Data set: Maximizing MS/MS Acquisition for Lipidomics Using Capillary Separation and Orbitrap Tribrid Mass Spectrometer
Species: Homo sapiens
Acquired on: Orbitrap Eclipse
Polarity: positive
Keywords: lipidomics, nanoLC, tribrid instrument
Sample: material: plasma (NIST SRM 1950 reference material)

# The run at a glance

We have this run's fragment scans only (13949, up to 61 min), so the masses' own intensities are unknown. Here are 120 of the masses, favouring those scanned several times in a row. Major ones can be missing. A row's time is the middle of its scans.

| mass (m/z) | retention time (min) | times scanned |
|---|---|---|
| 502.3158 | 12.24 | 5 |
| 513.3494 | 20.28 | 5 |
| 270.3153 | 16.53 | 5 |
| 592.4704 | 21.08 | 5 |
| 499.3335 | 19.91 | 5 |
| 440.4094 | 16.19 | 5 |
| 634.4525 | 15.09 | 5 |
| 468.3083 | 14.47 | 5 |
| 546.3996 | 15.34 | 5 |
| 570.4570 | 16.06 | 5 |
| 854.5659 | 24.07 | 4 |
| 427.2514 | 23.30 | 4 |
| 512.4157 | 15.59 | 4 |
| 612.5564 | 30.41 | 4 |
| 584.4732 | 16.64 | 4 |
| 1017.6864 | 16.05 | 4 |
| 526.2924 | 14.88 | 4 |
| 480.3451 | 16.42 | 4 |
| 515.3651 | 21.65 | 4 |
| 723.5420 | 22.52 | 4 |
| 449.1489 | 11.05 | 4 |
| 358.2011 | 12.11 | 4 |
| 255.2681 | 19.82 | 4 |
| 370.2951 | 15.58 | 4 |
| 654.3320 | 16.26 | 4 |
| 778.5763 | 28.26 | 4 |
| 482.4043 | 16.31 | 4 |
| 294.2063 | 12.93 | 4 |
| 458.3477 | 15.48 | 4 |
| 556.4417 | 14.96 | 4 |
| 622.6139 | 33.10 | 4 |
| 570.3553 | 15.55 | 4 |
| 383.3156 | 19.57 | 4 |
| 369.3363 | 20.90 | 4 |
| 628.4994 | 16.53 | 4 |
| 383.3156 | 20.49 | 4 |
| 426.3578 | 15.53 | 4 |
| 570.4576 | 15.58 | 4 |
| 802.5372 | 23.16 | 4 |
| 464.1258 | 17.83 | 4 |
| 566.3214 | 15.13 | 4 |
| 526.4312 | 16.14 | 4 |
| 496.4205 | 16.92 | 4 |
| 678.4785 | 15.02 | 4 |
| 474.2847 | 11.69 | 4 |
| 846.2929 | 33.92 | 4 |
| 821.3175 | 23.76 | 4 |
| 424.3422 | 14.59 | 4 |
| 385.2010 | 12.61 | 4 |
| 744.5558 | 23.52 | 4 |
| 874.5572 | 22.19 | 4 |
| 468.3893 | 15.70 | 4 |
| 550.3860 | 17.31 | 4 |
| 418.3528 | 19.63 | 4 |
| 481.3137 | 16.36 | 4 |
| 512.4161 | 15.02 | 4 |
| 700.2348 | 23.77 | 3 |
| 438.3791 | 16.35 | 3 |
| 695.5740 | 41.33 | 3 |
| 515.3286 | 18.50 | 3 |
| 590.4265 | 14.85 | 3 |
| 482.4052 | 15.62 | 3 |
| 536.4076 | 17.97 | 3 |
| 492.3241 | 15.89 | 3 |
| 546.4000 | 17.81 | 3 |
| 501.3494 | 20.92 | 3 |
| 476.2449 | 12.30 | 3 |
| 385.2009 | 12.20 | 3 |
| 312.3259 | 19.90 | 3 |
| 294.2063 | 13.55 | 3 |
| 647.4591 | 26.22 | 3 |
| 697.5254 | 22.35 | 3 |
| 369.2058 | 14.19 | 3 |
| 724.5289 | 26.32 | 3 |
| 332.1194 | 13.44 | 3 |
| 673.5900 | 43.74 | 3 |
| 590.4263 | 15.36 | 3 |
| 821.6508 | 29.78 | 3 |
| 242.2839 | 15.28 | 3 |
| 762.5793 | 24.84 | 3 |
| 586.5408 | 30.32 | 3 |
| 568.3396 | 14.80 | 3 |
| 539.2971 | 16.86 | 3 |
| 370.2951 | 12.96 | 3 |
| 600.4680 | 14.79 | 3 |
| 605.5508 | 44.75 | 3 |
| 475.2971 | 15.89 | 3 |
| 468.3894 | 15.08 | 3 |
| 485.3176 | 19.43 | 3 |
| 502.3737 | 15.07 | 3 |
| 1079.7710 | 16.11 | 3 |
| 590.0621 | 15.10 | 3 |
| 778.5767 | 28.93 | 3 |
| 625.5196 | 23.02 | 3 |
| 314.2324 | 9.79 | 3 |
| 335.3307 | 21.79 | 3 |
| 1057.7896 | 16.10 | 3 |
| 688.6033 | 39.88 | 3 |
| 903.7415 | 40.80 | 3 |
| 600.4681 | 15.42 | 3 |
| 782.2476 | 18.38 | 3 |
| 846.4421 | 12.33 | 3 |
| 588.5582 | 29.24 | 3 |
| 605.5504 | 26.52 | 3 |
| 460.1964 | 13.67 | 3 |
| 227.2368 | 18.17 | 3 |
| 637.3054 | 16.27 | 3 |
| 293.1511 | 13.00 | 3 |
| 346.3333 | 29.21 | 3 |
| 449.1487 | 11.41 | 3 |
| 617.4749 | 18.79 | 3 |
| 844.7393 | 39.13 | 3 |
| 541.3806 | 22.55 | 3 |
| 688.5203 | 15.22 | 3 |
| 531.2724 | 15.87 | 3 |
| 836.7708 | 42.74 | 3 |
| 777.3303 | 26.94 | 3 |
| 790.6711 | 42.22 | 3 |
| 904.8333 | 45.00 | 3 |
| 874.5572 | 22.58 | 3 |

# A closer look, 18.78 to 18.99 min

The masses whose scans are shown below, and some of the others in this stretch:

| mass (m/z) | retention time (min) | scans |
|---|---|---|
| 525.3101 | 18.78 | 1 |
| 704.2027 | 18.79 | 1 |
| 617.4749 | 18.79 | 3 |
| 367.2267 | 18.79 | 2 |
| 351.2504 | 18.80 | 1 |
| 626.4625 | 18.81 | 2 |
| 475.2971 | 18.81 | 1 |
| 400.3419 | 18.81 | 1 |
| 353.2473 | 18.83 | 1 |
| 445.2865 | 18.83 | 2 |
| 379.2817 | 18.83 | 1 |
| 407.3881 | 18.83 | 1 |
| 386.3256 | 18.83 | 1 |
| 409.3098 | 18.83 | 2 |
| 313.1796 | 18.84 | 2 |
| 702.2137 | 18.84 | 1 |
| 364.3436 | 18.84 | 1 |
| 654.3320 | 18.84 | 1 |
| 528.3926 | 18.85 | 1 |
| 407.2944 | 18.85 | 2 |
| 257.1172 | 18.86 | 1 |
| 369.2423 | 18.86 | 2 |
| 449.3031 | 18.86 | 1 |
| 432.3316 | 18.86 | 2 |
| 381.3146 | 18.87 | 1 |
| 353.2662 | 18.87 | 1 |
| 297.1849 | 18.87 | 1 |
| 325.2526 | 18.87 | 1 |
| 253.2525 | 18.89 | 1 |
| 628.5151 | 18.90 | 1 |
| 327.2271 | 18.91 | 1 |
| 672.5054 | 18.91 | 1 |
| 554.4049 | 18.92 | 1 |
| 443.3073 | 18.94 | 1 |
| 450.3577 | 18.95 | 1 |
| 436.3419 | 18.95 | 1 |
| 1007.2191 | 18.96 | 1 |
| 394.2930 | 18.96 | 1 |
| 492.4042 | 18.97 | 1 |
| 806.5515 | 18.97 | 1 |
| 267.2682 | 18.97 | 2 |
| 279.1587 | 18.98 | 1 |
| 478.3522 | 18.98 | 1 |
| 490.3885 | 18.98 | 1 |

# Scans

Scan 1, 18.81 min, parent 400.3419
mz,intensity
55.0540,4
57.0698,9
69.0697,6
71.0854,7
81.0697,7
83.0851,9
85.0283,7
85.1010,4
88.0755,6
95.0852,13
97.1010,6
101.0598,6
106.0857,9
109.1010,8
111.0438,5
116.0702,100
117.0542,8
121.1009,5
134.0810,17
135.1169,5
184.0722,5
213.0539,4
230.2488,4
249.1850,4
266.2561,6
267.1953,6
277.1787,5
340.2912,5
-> Composition C23H46NO4+; not identified further.
Peak formulas, by exact mass: m/z 135.1169 C10H15+ | m/z 134.0810 C5H12NO3+ | m/z 121.1009 C9H13+ | m/z 117.0542 C5H9O3+ | m/z 116.0702 C5H10NO2+ | m/z 111.0438 C6H7O2+ | m/z 109.1010 C8H13+ | m/z 106.0857 C4H12NO2+ | m/z 101.0598 C5H9O2+ | m/z 97.1010 C7H13+ | m/z 95.0852 C7H11+ | m/z 88.0755 C4H10NO+ | m/z 85.1010 C6H13+ | m/z 85.0283 C4H5O2+ | m/z 83.0851 C6H11+ | m/z 81.0697 C6H9+ | m/z 71.0854 C5H11+ | m/z 69.0697 C5H9+ | m/z 57.0698 C4H9+ | m/z 55.0540 C4H7+

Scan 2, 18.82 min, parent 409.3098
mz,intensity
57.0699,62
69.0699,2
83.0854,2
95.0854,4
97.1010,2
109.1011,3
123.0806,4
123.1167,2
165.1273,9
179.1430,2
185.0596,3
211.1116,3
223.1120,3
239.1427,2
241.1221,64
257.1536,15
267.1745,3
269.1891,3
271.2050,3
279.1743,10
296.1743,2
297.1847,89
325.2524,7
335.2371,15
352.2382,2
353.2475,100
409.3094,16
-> Likely formula C28H40O2 ([M+H]+, ion C28H41O2+).
Peak formulas, by exact mass: m/z 409.3094 C28H41O2+ (precursor) | m/z 353.2475 C24H33O2+ loss of C4H8 | m/z 335.2371 C24H31O+ loss of C4H10O | m/z 325.2524 C23H33O+ loss of C5H8O | m/z 297.1847 C20H25O2+ loss of C8H16 | m/z 279.1743 C20H23O+ loss of C8H18O | m/z 257.1536 C17H21O2+ loss of C11H20 | m/z 241.1221 C16H17O2+ loss of C12H24 | m/z 165.1273 C11H17O+ | m/z 95.0854 C7H11+ | m/z 57.0699 C4H9+
Structure candidates for C28H40O2 [M+H]+, most likely first: CC(C)(C)C1=CC(=C2C=C(C(C)(C)C)C(=O)C(C(C)(C)C)=C2)C=C(C(C)(C)C)C1=O 0.34 | CC(C)(C)C1=CC(=C2C=C(C(C)(C)C)C=C(C(C)(C)C)C2=O)C(=O)C(C(C)(C)C)=C1 0.10 | CCC(C)C1=CC(=C2C=C(C(C)CC)C(=O)C(C(C)CC)=C2)C=C(C(C)CC)C1=O 0.06 | CC(C)(C)C1=CC(=O)C=C(C(C)(C)C)C1=C1C(C(C)(C)C)=CC(=O)C=C1C(C)(C)C 0.03 | other 0.47

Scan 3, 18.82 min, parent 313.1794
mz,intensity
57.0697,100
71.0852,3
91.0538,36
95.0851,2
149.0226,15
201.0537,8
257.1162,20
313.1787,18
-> Best ion formula, uncertain: C20H25O3+.
Peak formulas, by exact mass: m/z 313.1787 C20H25O3+ (precursor) | m/z 257.1162 C16H17O3+ loss of C4H8 | m/z 201.0537 C12H9O3+ loss of C8H16 | m/z 149.0226 C8H5O3+ loss of C12H20 | m/z 91.0538 C7H7+ | m/z 57.0697 C4H9+

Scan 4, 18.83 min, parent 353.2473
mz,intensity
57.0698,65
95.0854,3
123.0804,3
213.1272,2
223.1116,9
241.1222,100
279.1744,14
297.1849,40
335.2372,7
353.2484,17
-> Composition C24H33O2+; not identified further. May be an in-source fragment.
Peak formulas, by exact mass: m/z 353.2484 C24H33O2+ (precursor) | m/z 335.2372 C24H31O+ loss of H2O | m/z 297.1849 C20H25O2+ loss of C4H8 | m/z 279.1744 C20H23O+ loss of C4H10O | m/z 241.1222 C16H17O2+ loss of C8H16 | m/z 223.1116 C16H15O+ loss of C8H18O | m/z 57.0698 C4H9+

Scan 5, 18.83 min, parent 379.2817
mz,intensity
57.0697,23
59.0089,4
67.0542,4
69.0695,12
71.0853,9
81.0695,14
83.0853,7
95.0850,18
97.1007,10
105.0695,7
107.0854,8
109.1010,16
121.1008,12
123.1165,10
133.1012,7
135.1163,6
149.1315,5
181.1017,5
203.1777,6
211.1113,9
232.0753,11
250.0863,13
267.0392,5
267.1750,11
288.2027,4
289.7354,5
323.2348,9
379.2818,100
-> [M+Na]+ of MG 18:1, C21H40O4. This ion alone may not settle the call.
Peak formulas, by exact mass: m/z 379.2818 C21H40NaO4+ (precursor) | m/z 149.1315 C11H17+ | m/z 135.1163 C10H15+ | m/z 133.1012 C10H13+ | m/z 123.1165 C9H15+ | m/z 121.1008 C9H13+ | m/z 109.1010 C8H13+ | m/z 107.0854 C8H11+ | m/z 105.0695 C8H9+ | m/z 97.1007 C7H13+ | m/z 95.0850 C7H11+ | m/z 83.0853 C6H11+ | m/z 81.0695 C6H9+ | m/z 71.0853 C5H11+ | m/z 69.0695 C5H9+ | m/z 67.0542 C5H7+ | m/z 57.0697 C4H9+

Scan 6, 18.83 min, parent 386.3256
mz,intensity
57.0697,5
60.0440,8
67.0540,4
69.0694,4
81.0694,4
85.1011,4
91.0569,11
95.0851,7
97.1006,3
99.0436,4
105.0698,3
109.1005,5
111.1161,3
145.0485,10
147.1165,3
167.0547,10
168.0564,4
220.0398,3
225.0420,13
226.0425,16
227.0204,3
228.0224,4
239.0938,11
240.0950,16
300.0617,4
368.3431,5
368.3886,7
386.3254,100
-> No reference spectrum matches. No confident formula. Low-mass fragments fit 147.1165 C11H15+, 111.1161 C8H15+, 109.1005 C8H13+, 105.0698 C8H9+, 99.0436 C5H7O2+, 97.1006 C7H13+, 95.0851 C7H11+, 85.1011 C6H13+, 81.0694 C6H9+, 69.0694 C5H9+, 67.0540 C5H7+, 60.0440 C2H6NO+, 57.0697 C4H9+.

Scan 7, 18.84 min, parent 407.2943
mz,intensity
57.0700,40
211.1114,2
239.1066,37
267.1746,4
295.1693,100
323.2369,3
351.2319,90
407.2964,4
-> Best ion formula, uncertain: C28H39O2+.
Peak formulas, by exact mass: m/z 407.2964 C28H39O2+ (precursor) | m/z 351.2319 C24H31O2+ loss of C4H8 | m/z 295.1693 C20H23O2+ loss of C8H16 | m/z 239.1066 C16H15O2+ loss of C12H24 | m/z 57.0700 C4H9+

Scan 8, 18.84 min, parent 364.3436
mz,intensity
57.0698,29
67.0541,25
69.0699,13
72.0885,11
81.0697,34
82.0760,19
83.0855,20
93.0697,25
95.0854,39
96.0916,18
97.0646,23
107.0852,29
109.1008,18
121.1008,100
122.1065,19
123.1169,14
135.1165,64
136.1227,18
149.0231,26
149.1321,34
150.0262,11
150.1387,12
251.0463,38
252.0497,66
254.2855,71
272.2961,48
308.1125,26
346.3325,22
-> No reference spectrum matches. No confident formula. Losses from the precursor: H2O to 346.3325. Low-mass fragments fit 149.1321 C11H17+, 135.1165 C10H15+, 123.1169 C9H15+, 121.1008 C9H13+, 109.1008 C8H13+, 107.0852 C8H11+, 97.0646 C6H9O+, 95.0854 C7H11+, 93.0697 C7H9+, 83.0855 C6H11+, 81.0697 C6H9+, 69.0699 C5H9+, 67.0541 C5H7+, 57.0698 C4H9+.

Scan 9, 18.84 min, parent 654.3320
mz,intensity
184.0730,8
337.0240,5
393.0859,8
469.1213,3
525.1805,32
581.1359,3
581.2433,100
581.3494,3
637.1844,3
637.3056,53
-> Best ion formula, uncertain: C33H54NO8P2+.
Peak formulas, by exact mass: m/z 637.3056 C33H51O8P2+ loss of NH3 | m/z 581.2433 C29H43O8P2+ loss of C4H11N | m/z 525.1805 C25H35O8P2+ loss of C8H19N | m/z 393.0859 C15H23O8P2+ | m/z 184.0730 C5H15NO4P+
Structure candidates for C33H50O8P2 [M+NH4]+, most likely first: CC(C)(C)c1ccc(OP2(=O)OCC3(CO2)COP(=O)(Oc2ccc(C(C)(C)C)cc2C(C)(C)C)OC3)c(C(C)(C)C)c1 0.17 | other 0.83

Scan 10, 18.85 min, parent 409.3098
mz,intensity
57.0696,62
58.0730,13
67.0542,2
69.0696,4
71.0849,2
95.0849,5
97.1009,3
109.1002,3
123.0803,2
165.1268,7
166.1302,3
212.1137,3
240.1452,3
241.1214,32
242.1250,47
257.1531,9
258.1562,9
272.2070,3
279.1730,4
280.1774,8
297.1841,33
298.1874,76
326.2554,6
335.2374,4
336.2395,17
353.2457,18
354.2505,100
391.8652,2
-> Composition C28H41O2+; not identified further. This scan alone may not settle the call. Much of the strong signal is not assigned to this ion.

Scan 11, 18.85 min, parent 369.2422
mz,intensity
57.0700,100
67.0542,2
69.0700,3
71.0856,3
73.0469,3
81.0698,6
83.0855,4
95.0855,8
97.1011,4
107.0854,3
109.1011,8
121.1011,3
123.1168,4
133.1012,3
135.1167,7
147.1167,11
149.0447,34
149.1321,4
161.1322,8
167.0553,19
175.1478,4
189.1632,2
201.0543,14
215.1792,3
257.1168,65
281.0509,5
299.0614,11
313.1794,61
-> Best ion formula, uncertain: C24H33O3+.
Peak formulas, by exact mass: m/z 313.1794 C20H25O3+ loss of C4H8 | m/z 257.1168 C16H17O3+ loss of C8H16 | m/z 201.0543 C12H9O3+ loss of C12H24 | m/z 161.1322 C12H17+ | m/z 149.1321 C11H17+ | m/z 147.1167 C11H15+ | m/z 135.1167 C10H15+ | m/z 109.1011 C8H13+ | m/z 95.0855 C7H11+ | m/z 83.0855 C6H11+ | m/z 81.0698 C6H9+ | m/z 57.0700 C4H9+

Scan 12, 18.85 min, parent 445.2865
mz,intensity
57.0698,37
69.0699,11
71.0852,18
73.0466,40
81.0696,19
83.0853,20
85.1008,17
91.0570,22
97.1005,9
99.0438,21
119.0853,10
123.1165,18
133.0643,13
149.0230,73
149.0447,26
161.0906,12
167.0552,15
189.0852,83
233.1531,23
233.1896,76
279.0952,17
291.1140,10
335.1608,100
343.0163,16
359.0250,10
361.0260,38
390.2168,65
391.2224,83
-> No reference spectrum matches. No confident formula. Low-mass fragments fit 123.1165 C9H15+, 119.0853 C9H11+, 99.0438 C5H7O2+, 97.1005 C7H13+, 85.1008 C6H13+, 83.0853 C6H11+, 81.0696 C6H9+, 71.0852 C5H11+, 69.0699 C5H9+, 57.0698 C4H9+.

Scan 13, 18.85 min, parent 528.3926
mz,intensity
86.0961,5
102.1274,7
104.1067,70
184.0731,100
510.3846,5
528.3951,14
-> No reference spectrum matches. Ranked ion formulas (unconfirmed): C28H55N3O4P+ 0.27. Low-mass fragments fit 104.1067 C5H14NO+, 102.1274 C6H16N+, 86.0961 C5H12N+. Often a marker: 104.1067 (choline); isomers are possible.

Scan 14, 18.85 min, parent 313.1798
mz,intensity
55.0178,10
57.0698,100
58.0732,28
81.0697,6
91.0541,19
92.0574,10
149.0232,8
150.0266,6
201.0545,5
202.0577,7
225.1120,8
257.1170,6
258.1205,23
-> Best ion formula, uncertain: C20H25O3+.
Peak formulas, by exact mass: m/z 257.1170 C16H17O3+ loss of C4H8 | m/z 201.0545 C12H9O3+ loss of C8H16 | m/z 149.0232 C8H5O3+ loss of C12H20 | m/z 91.0541 C7H7+ | m/z 81.0697 C6H9+ | m/z 57.0698 C4H9+ | m/z 55.0178 C3H3O+
Structure candidates for C20H24O3 [M+H]+, most likely first: CC(C)(C)c1cc(C=C2C(=O)C=CC2=O)cc(C(C)(C)C)c1O 0.28 | CC(C)(C)c1cc(C2=CC(=O)C=CC2=O)cc(C(C)(C)C)c1O 0.09 | other 0.63

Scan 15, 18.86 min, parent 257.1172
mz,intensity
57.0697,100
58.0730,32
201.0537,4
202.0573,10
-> Best ion formula, uncertain: C16H17O3+.
Peak formulas, by exact mass: m/z 57.0697 C4H9+

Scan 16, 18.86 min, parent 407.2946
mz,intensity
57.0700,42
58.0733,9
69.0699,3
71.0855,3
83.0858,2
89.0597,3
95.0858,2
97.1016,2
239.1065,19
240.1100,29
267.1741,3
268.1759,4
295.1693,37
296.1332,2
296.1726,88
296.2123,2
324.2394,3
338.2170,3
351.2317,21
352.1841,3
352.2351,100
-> Best ion formula, uncertain: C28H39O2+. This scan alone may not settle the call. Much of the strong signal is not assigned to this ion.

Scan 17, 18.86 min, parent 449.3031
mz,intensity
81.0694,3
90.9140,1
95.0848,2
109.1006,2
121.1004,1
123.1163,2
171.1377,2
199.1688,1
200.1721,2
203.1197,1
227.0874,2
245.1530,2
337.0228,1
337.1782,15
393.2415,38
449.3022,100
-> Best ion formula, uncertain: C28H42NaO3+. This ion alone may not settle the call.

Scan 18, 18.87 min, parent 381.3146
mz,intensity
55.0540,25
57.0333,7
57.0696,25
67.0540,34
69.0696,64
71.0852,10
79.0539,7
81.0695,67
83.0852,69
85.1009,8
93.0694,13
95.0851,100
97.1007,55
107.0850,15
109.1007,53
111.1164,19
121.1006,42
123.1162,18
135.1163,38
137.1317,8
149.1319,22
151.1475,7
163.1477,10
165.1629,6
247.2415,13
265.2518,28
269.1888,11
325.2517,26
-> Best ion formula, uncertain: C27H41O+.
Peak formulas, by exact mass: m/z 325.2517 C23H33O+ loss of C4H8 | m/z 269.1888 C19H25O+ loss of C8H16 | m/z 265.2518 C18H33O+ loss of C9H8 | m/z 247.2415 C18H31+ loss of C9H10O | m/z 165.1629 C12H21+ | m/z 163.1477 C12H19+ | m/z 151.1475 C11H19+ | m/z 149.1319 C11H17+ | m/z 137.1317 C10H17+ | m/z 135.1163 C10H15+ | m/z 123.1162 C9H15+ | m/z 121.1006 C9H13+ | m/z 111.1164 C8H15+ | m/z 109.1007 C8H13+ | m/z 107.0850 C8H11+ | m/z 97.1007 C7H13+ | m/z 95.0851 C7H11+ | m/z 93.0694 C7H9+ | m/z 85.1009 C6H13+ | m/z 83.0852 C6H11+ | m/z 81.0695 C6H9+ | m/z 79.0539 C6H7+ | m/z 71.0852 C5H11+ | m/z 69.0696 C5H9+ | m/z 67.0540 C5H7+ | m/z 57.0696 C4H9+ | m/z 57.0333 C3H5O+ | m/z 55.0540 C4H7+
Structure candidates for C27H44O3 [M+H-2H2O]+, most likely first: Paricalcitol, CC(C=CC(C)C(C)(C)O)C1CCC2C(=CC=C3CC(O)CC(O)C3)CCCC21C 0.10 | C=C1CCC(O)C(O)C1=CC=C1CCCC2(C)C1CCC2C(C)CCCC(C)(C)O 0.05 | CC(C=CCCC(C)(C)O)C1CCC2C(=CC=C3CC(O)CC(O)C3)CCCC21C 0.04 | Secalciferol, C=C1CCC(O)CC1=CC=C1CCCC2(C)C1CCC2C(C)CCC(O)C(C)(C)O 0.03 | other 0.78

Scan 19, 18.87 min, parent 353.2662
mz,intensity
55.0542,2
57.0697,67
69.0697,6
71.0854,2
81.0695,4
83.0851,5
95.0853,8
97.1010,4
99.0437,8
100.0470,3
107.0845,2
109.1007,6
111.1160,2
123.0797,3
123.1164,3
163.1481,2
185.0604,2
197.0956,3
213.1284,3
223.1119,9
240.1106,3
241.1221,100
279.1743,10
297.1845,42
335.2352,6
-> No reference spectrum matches. No confident formula. Low-mass fragments fit 109.1007 C8H13+, 99.0437 C5H7O2+, 95.0853 C7H11+, 69.0697 C5H9+, 57.0697 C4H9+.

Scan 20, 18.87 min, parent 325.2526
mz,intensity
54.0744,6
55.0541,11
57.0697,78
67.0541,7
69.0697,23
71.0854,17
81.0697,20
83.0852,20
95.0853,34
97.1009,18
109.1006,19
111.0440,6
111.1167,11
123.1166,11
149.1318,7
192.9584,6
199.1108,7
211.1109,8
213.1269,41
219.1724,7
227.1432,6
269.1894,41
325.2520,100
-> Likely formula C23H32O ([M+H]+, ion C23H33O+).
Peak formulas, by exact mass: m/z 325.2520 C23H33O+ (precursor) | m/z 269.1894 C19H25O+ loss of C4H8 | m/z 227.1432 C16H19O+ loss of C7H14 | m/z 213.1269 C15H17O+ loss of C8H16 | m/z 211.1109 C15H15O+ loss of C8H18 | m/z 199.1108 C14H15O+ loss of C9H18 | m/z 149.1318 C11H17+ loss of C12H16O | m/z 123.1166 C9H15+ | m/z 111.1167 C8H15+ | m/z 109.1006 C8H13+ | m/z 97.1009 C7H13+ | m/z 95.0853 C7H11+ | m/z 83.0852 C6H11+ | m/z 81.0697 C6H9+ | m/z 71.0854 C5H11+ | m/z 69.0697 C5H9+ | m/z 67.0541 C5H7+ | m/z 57.0697 C4H9+ | m/z 55.0541 C4H7+

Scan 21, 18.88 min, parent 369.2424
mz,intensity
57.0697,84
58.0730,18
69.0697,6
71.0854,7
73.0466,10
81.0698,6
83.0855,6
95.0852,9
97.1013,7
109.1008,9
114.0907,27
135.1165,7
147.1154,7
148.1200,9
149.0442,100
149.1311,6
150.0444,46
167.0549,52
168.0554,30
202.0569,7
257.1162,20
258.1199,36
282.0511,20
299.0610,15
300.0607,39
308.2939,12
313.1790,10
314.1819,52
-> Best ion formula, uncertain: C24H33O3+. The call may need more than this one scan. Much of the strong signal is not assigned to this ion.

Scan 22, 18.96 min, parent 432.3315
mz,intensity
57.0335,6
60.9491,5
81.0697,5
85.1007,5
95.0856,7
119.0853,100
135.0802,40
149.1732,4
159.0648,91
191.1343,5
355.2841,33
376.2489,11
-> Best ion formula, uncertain: C23H46NO6+.
Peak formulas, by exact mass: m/z 355.2841 C21H39O4+ loss of C2H7NO2 | m/z 159.0648 C7H11O4+ | m/z 135.0802 C9H11O+ | m/z 119.0853 C9H11+ | m/z 95.0856 C7H11+ | m/z 85.1007 C6H13+ | m/z 81.0697 C6H9+ | m/z 57.0335 C3H5O+

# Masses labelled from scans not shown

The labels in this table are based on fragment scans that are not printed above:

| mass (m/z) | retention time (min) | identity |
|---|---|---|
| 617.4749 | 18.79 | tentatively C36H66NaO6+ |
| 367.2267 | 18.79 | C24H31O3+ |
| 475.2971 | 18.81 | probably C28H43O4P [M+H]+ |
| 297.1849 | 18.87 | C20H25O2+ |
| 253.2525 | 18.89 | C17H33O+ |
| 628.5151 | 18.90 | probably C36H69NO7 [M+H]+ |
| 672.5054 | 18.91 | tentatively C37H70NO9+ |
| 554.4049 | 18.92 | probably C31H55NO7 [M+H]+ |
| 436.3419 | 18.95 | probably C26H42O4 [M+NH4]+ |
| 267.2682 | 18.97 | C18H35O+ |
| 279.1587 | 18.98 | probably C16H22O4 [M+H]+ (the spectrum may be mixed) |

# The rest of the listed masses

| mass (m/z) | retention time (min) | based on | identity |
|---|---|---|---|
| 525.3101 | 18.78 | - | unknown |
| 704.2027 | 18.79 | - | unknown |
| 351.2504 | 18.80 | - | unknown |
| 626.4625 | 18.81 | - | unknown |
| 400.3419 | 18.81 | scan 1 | C23H46NO4+ |
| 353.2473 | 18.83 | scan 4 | C24H33O2+ |
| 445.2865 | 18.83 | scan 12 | unknown |
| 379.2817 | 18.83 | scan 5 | likely MG 18:1, C21H40O4 [M+Na]+ |
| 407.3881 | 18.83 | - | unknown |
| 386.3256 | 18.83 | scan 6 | unknown |
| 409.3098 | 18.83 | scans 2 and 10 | probably C28H40O2 [M+H]+ |
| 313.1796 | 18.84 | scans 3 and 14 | tentatively C20H25O3+ |
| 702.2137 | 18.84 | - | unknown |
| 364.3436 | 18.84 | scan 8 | unknown |
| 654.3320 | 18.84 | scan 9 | tentatively C33H54NO8P2+ |
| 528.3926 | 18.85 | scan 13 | unknown |
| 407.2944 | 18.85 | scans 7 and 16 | tentatively C28H39O2+ |
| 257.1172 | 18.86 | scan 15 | tentatively C16H17O3+ |
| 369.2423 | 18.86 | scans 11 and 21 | tentatively C24H33O3+ |
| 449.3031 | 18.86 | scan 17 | tentatively C28H42NaO3+ |
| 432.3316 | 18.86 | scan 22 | tentatively C23H46NO6+ |
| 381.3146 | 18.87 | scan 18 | tentatively C27H41O+ |
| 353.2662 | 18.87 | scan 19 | unknown |
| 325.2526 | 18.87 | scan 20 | probably C23H32O [M+H]+ |
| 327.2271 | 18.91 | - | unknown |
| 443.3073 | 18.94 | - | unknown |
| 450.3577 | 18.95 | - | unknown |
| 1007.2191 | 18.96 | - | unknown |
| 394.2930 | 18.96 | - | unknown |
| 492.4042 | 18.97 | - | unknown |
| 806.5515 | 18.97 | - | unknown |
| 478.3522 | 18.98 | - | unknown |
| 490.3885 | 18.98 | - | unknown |